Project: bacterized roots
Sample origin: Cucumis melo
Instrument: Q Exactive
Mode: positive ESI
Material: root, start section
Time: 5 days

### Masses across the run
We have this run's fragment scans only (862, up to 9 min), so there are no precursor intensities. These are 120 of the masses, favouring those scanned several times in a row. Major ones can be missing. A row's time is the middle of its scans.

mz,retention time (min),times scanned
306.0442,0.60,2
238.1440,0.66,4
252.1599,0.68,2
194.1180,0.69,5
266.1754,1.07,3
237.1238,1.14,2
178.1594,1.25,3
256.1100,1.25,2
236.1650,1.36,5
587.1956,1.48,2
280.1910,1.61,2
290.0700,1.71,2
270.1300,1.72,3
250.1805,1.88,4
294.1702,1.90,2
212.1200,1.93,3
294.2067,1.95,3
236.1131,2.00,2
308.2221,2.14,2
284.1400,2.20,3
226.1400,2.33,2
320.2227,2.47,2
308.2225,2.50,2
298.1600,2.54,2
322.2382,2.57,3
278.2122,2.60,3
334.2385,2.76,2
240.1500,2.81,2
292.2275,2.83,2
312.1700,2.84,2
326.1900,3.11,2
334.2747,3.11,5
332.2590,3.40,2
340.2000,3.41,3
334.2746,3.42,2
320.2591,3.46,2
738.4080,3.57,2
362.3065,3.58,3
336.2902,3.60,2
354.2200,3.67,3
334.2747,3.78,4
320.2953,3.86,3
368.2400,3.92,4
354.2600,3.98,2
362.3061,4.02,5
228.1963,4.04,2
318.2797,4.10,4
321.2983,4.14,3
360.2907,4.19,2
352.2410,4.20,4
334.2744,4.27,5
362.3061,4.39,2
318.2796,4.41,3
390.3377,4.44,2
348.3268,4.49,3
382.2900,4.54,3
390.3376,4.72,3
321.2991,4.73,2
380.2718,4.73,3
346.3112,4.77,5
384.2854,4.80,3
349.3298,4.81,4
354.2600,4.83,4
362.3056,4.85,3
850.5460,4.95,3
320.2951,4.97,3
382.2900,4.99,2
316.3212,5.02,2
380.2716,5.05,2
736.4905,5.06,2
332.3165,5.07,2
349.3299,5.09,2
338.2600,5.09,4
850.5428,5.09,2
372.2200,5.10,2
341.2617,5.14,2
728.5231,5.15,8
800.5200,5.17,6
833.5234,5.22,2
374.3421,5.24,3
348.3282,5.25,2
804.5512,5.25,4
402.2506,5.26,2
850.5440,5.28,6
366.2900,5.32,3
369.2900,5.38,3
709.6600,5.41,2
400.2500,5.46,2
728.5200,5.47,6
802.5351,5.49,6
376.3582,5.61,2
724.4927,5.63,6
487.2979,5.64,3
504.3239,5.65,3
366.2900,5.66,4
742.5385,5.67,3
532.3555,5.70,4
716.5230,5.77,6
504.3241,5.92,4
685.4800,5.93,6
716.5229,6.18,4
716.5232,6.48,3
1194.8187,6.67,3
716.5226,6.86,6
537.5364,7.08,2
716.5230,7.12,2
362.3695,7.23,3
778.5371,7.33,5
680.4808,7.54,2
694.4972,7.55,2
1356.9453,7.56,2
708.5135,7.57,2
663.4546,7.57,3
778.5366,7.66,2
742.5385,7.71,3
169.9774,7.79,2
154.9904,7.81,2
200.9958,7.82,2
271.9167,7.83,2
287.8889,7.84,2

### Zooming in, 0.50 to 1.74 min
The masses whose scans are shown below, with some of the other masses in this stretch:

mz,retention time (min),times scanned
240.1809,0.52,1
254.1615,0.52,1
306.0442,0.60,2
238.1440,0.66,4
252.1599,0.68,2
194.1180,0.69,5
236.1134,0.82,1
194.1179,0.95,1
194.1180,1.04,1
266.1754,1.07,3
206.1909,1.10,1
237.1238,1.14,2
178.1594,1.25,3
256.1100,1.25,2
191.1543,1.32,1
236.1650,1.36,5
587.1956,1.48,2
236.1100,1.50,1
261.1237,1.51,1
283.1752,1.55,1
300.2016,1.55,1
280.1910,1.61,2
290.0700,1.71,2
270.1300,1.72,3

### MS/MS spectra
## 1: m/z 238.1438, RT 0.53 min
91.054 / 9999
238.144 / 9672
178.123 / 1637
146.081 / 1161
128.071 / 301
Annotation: Peaks explained: 178.123 C11H16NO+, 146.081 C6H12NO3+, 91.054 C7H7+. C13H20NO3+; most likely C13H19NO3 as [M+H]+. No structure assigned. Estimated probability 0.94.
Candidates for C13H19NO3 [M+H]+, with the chance of each: 10% CC(=O)OCCN(CCO)Cc1ccccc1 (in silico) | 90% none of these

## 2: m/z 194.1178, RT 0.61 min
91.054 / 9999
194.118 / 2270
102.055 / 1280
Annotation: Assigned product ions: 102.055 C4H8NO2+, 91.054 C7H7+. Composition C11H16NO2+; not identified further. Estimated probability 0.99.

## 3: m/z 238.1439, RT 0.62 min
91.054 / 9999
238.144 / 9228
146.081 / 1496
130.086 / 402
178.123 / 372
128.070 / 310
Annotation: Peaks explained: 146.081 C6H12NO3+, 130.086 C6H12NO2+, 91.054 C7H7+. Composition C13H20NO3+; not identified further. Estimated probability 0.99.

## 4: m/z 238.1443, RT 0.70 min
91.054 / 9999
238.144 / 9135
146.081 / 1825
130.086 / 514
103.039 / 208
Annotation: Composition C13H20NO3+; not identified further. Estimated probability 0.98.

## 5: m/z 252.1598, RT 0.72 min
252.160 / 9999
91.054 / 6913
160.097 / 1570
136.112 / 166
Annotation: Assigned product ions: 160.097 C7H14NO3+, 91.054 C7H7+. Composition C14H22NO3+; not identified further. Estimated probability 0.99. Likely class: Benzene and substituted derivatives.

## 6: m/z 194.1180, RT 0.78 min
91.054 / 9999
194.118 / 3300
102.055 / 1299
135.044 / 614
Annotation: Assigned ions: 135.044 C8H7O2+, 102.055 C4H8NO2+, 91.054 C7H7+. Composition C11H16NO2+; not identified further. Estimated probability 0.99.

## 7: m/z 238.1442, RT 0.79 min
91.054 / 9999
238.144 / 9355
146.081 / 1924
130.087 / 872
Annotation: Assigned product ions: 146.081 C6H12NO3+, 91.054 C7H7+. Composition C13H20NO3+; not identified further. Estimated probability 0.99.

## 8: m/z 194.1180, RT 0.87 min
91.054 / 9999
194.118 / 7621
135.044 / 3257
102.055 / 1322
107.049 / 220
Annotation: Peaks explained: 135.044 C8H7O2+, 102.055 C4H8NO2+, 91.054 C7H7+. Composition C11H16NO2+; not identified further. Estimated probability 1.00.
Candidates for C11H16NO2 [M]+, with the chance of each: 6% benzyl-(carboxymethyl)-dimethylazanium, C[N+](C)(CC(=O)O)Cc1ccccc1 | 4% (4-carboxyphenyl)methyl-trimethylazanium, C[N+](C)(C)Cc1ccc(C(=O)O)cc1 | 90% none of these

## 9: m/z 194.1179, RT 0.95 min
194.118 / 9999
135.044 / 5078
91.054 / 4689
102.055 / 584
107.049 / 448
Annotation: Assigned product ions: 135.044 C8H7O2+, 102.055 C4H8NO2+, 91.054 C7H7+. Composition C11H16NO2+; not identified further. Estimated probability 1.00.
Candidates for C11H16NO2 [M]+, with the chance of each: 6% benzyl-(carboxymethyl)-dimethylazanium, C[N+](C)(CC(=O)O)Cc1ccccc1 | 4% (4-carboxyphenyl)methyl-trimethylazanium, C[N+](C)(C)Cc1ccc(C(=O)O)cc1 | 90% none of these

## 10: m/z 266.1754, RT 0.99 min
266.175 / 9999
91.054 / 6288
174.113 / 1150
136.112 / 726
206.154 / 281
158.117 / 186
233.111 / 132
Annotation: Fragment formulas: 174.113 C8H16NO3+, 136.112 C9H14N+, 91.054 C7H7+. Composition C15H24NO3+; not identified further. Estimated probability 1.00.

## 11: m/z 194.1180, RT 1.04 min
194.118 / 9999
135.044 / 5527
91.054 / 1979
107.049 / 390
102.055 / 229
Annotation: Composition C11H16NO2+; not identified further. Estimated probability 1.00.
Candidates for C11H16NO2 [M]+, with the chance of each: 6% benzyl-(carboxymethyl)-dimethylazanium, C[N+](C)(CC(=O)O)Cc1ccccc1 | 4% (4-carboxyphenyl)methyl-trimethylazanium, C[N+](C)(C)Cc1ccc(C(=O)O)cc1 | 90% none of these

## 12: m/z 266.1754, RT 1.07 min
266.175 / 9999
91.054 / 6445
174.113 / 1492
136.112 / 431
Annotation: Assigned ions: 174.113 C8H16NO3+, 136.112 C9H14N+, 91.054 C7H7+. Composition C15H24NO3+; not identified further. Estimated probability 1.00.

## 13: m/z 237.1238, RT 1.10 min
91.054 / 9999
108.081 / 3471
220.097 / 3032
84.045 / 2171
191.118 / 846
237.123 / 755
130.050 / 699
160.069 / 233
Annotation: Fragment formulas: 220.097 C12H14NO3+, 108.081 C7H10N+, 91.054 C7H7+, 84.045 C4H6NO+. C12H17N2O3+; most likely C12H16N2O3 as [M+H]+. No structure assigned. Estimated probability 0.99. Likely class: Carboxylic acids and derivatives.
Candidates for C12H16N2O3 [M+H]+, with the chance of each: 22% 2-amino-5-(benzylamino)-5-oxopentanoic acid, NC(CCC(=O)NCc1ccccc1)C(=O)O (in silico) | 78% none of these

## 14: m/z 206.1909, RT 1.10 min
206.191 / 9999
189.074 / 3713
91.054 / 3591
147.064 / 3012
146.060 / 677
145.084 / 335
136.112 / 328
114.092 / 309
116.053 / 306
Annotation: Fragments: 136.112 C9H14N+, 91.054 C7H7+. Best ion formula, uncertain: C14H24N+.

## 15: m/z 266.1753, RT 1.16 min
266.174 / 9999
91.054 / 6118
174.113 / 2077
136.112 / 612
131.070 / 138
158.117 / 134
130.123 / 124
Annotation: Fragments: 174.113 C8H16NO3+, 136.112 C9H14N+, 91.054 C7H7+. Composition C15H24NO3+; not identified further. Estimated probability 1.00.

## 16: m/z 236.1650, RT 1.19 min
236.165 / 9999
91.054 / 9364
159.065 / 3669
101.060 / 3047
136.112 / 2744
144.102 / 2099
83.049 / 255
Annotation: Fragments: 136.112 C9H14N+, 101.060 C5H9O2+, 91.054 C7H7+. Composition C14H22NO2+; not identified further. Estimated probability 0.99.
Candidates for C14H22NO2 [M]+, with the chance of each: 17% C[N+](C)(CCCCC(=O)O)Cc1ccccc1 (in silico) | 83% none of these

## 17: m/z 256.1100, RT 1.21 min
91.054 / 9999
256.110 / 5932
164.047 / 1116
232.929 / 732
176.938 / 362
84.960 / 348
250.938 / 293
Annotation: Assigned ions: 164.047 C6H11ClNO2+, 91.054 C7H7+. Composition C13H19ClNO2+; not identified further. Estimated probability 0.93. Likely class: Benzene and substituted derivatives.

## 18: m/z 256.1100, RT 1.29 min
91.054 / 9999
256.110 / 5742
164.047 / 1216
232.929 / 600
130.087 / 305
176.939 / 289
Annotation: Fragment formulas: 164.047 C6H11ClNO2+, 91.054 C7H7+. Composition C13H19ClNO2+; not identified further. Estimated probability 0.93. Likely class: Benzene and substituted derivatives.

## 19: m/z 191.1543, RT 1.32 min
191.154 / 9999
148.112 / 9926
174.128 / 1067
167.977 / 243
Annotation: Fragments: 174.128 C12H16N+, 148.112 C10H14N+. Best ion formula, uncertain: C12H19N2+. Estimated probability 0.62.

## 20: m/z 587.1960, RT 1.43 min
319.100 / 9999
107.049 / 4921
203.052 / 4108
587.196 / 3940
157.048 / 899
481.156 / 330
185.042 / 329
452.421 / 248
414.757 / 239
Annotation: Assigned ions: 319.100 C11H20NaO9+, 203.052 C6H12NaO6+, 107.049 C7H7O+. C24H36NaO15+; most likely C24H36O15 as [M+Na]+. No structure assigned. Estimated probability 0.97. Likely class: Fatty Acyls.
Candidates for C24H36O15 [M+Na]+, with the chance of each: 45% CC(C)(OC1OC(CO)C(O)C(O)C1O)C(O)C(=O)OCc1ccc(OC2OC(CO)C(O)C(O)C2O)cc1 | 3% CC(C)(O)C(OC1OC(CO)C(O)C(O)C1O)C(=O)OCc1ccc(OC2OC(CO)C(O)C(O)C2O)cc1 (in silico) | 52% none of these

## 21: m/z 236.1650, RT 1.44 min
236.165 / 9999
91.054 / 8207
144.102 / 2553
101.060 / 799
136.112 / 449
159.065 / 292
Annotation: Fragments: 144.102 C7H14NO2+, 101.060 C5H9O2+, 91.054 C7H7+. C14H22NO2+; most likely C14H22NO2 as [M]+. No structure assigned. Estimated probability 0.72.
Candidates for C14H22NO2 [M]+, with the chance of each: 17% C[N+](C)(CCCCC(=O)O)Cc1ccccc1 (in silico) | 83% none of these

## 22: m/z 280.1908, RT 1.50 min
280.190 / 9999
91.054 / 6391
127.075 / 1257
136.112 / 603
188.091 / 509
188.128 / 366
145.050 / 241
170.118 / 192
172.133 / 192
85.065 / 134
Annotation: Assigned product ions: 188.128 C9H18NO3+, 136.112 C9H14N+, 127.075 C7H11O2+, 91.054 C7H7+. Best ion formula, uncertain: C16H26NO3+. Estimated probability 0.82.

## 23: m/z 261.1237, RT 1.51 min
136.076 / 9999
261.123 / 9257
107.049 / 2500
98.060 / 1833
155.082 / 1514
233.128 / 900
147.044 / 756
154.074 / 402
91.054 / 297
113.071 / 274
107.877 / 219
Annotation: Level 3: C14H16N2O3 | [M+H]+ | cyclo(tyrosyl-prolyl) or isomer | O=C1C(Cc2ccc(O)cc2)N=C(O)C2CCCN12. Belongs to Organic acids and derivatives > Carboxylic acids and derivatives.

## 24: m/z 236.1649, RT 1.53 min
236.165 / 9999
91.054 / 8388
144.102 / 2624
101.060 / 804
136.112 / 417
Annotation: Assigned ions: 144.102 C7H14NO2+, 91.054 C7H7+. C14H22NO2+; most likely C14H22NO2 as [M]+. No structure assigned. Estimated probability 0.72.
Candidates for C14H22NO2 [M]+, with the chance of each: 17% C[N+](C)(CCCCC(=O)O)Cc1ccccc1 (in silico) | 83% none of these

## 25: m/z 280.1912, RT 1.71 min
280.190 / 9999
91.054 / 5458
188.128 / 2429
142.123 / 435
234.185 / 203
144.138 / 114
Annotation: Fragment formulas: 188.128 C9H18NO3+, 142.123 C8H16NO+, 91.054 C7H7+. C16H26NO3+; most likely C16H25NO3 as [M+H]+. No structure assigned. Estimated probability 0.92.

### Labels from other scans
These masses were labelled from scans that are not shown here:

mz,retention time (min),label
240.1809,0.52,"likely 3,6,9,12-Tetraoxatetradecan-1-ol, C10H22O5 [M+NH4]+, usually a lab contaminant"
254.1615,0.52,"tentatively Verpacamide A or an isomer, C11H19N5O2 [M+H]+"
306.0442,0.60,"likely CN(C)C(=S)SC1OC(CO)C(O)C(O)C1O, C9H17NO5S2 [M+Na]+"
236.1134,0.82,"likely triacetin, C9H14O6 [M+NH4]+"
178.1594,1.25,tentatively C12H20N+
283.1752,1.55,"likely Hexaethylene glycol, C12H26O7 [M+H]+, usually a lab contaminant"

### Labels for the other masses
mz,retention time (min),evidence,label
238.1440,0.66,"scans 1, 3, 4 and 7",probably C13H19NO3 [M+H]+
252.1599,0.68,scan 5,C14H22NO3+
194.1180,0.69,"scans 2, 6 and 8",C11H16NO2+
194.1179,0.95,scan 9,C11H16NO2+
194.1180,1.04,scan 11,C11H16NO2+
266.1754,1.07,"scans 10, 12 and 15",C15H24NO3+
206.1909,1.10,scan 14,tentatively C14H24N+
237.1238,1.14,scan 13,probably C12H16N2O3 [M+H]+
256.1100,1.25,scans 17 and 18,C13H19ClNO2+
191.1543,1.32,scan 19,tentatively C12H19N2+
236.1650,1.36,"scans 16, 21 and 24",probably C14H22NO2 [M]+
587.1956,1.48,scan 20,probably C24H36O15 [M+Na]+
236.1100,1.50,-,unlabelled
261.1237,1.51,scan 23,"tentatively cyclo(tyrosyl-prolyl) or an isomer, C14H16N2O3 [M+H]+"
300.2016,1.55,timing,"probably [M+NH4]+ of the molecule that gives 283.1752 (likely Hexaethylene glycol), usually a lab contaminant"
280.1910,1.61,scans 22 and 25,probably C16H25NO3 [M+H]+
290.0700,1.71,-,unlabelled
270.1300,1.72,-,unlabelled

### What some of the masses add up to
- At 1.55 min, 2 masses probably come from one molecule, likely Hexaethylene glycol (C12H26O7), usually a lab contaminant: 283.1752 [M+H]+ and 300.2016 [M+NH4]+.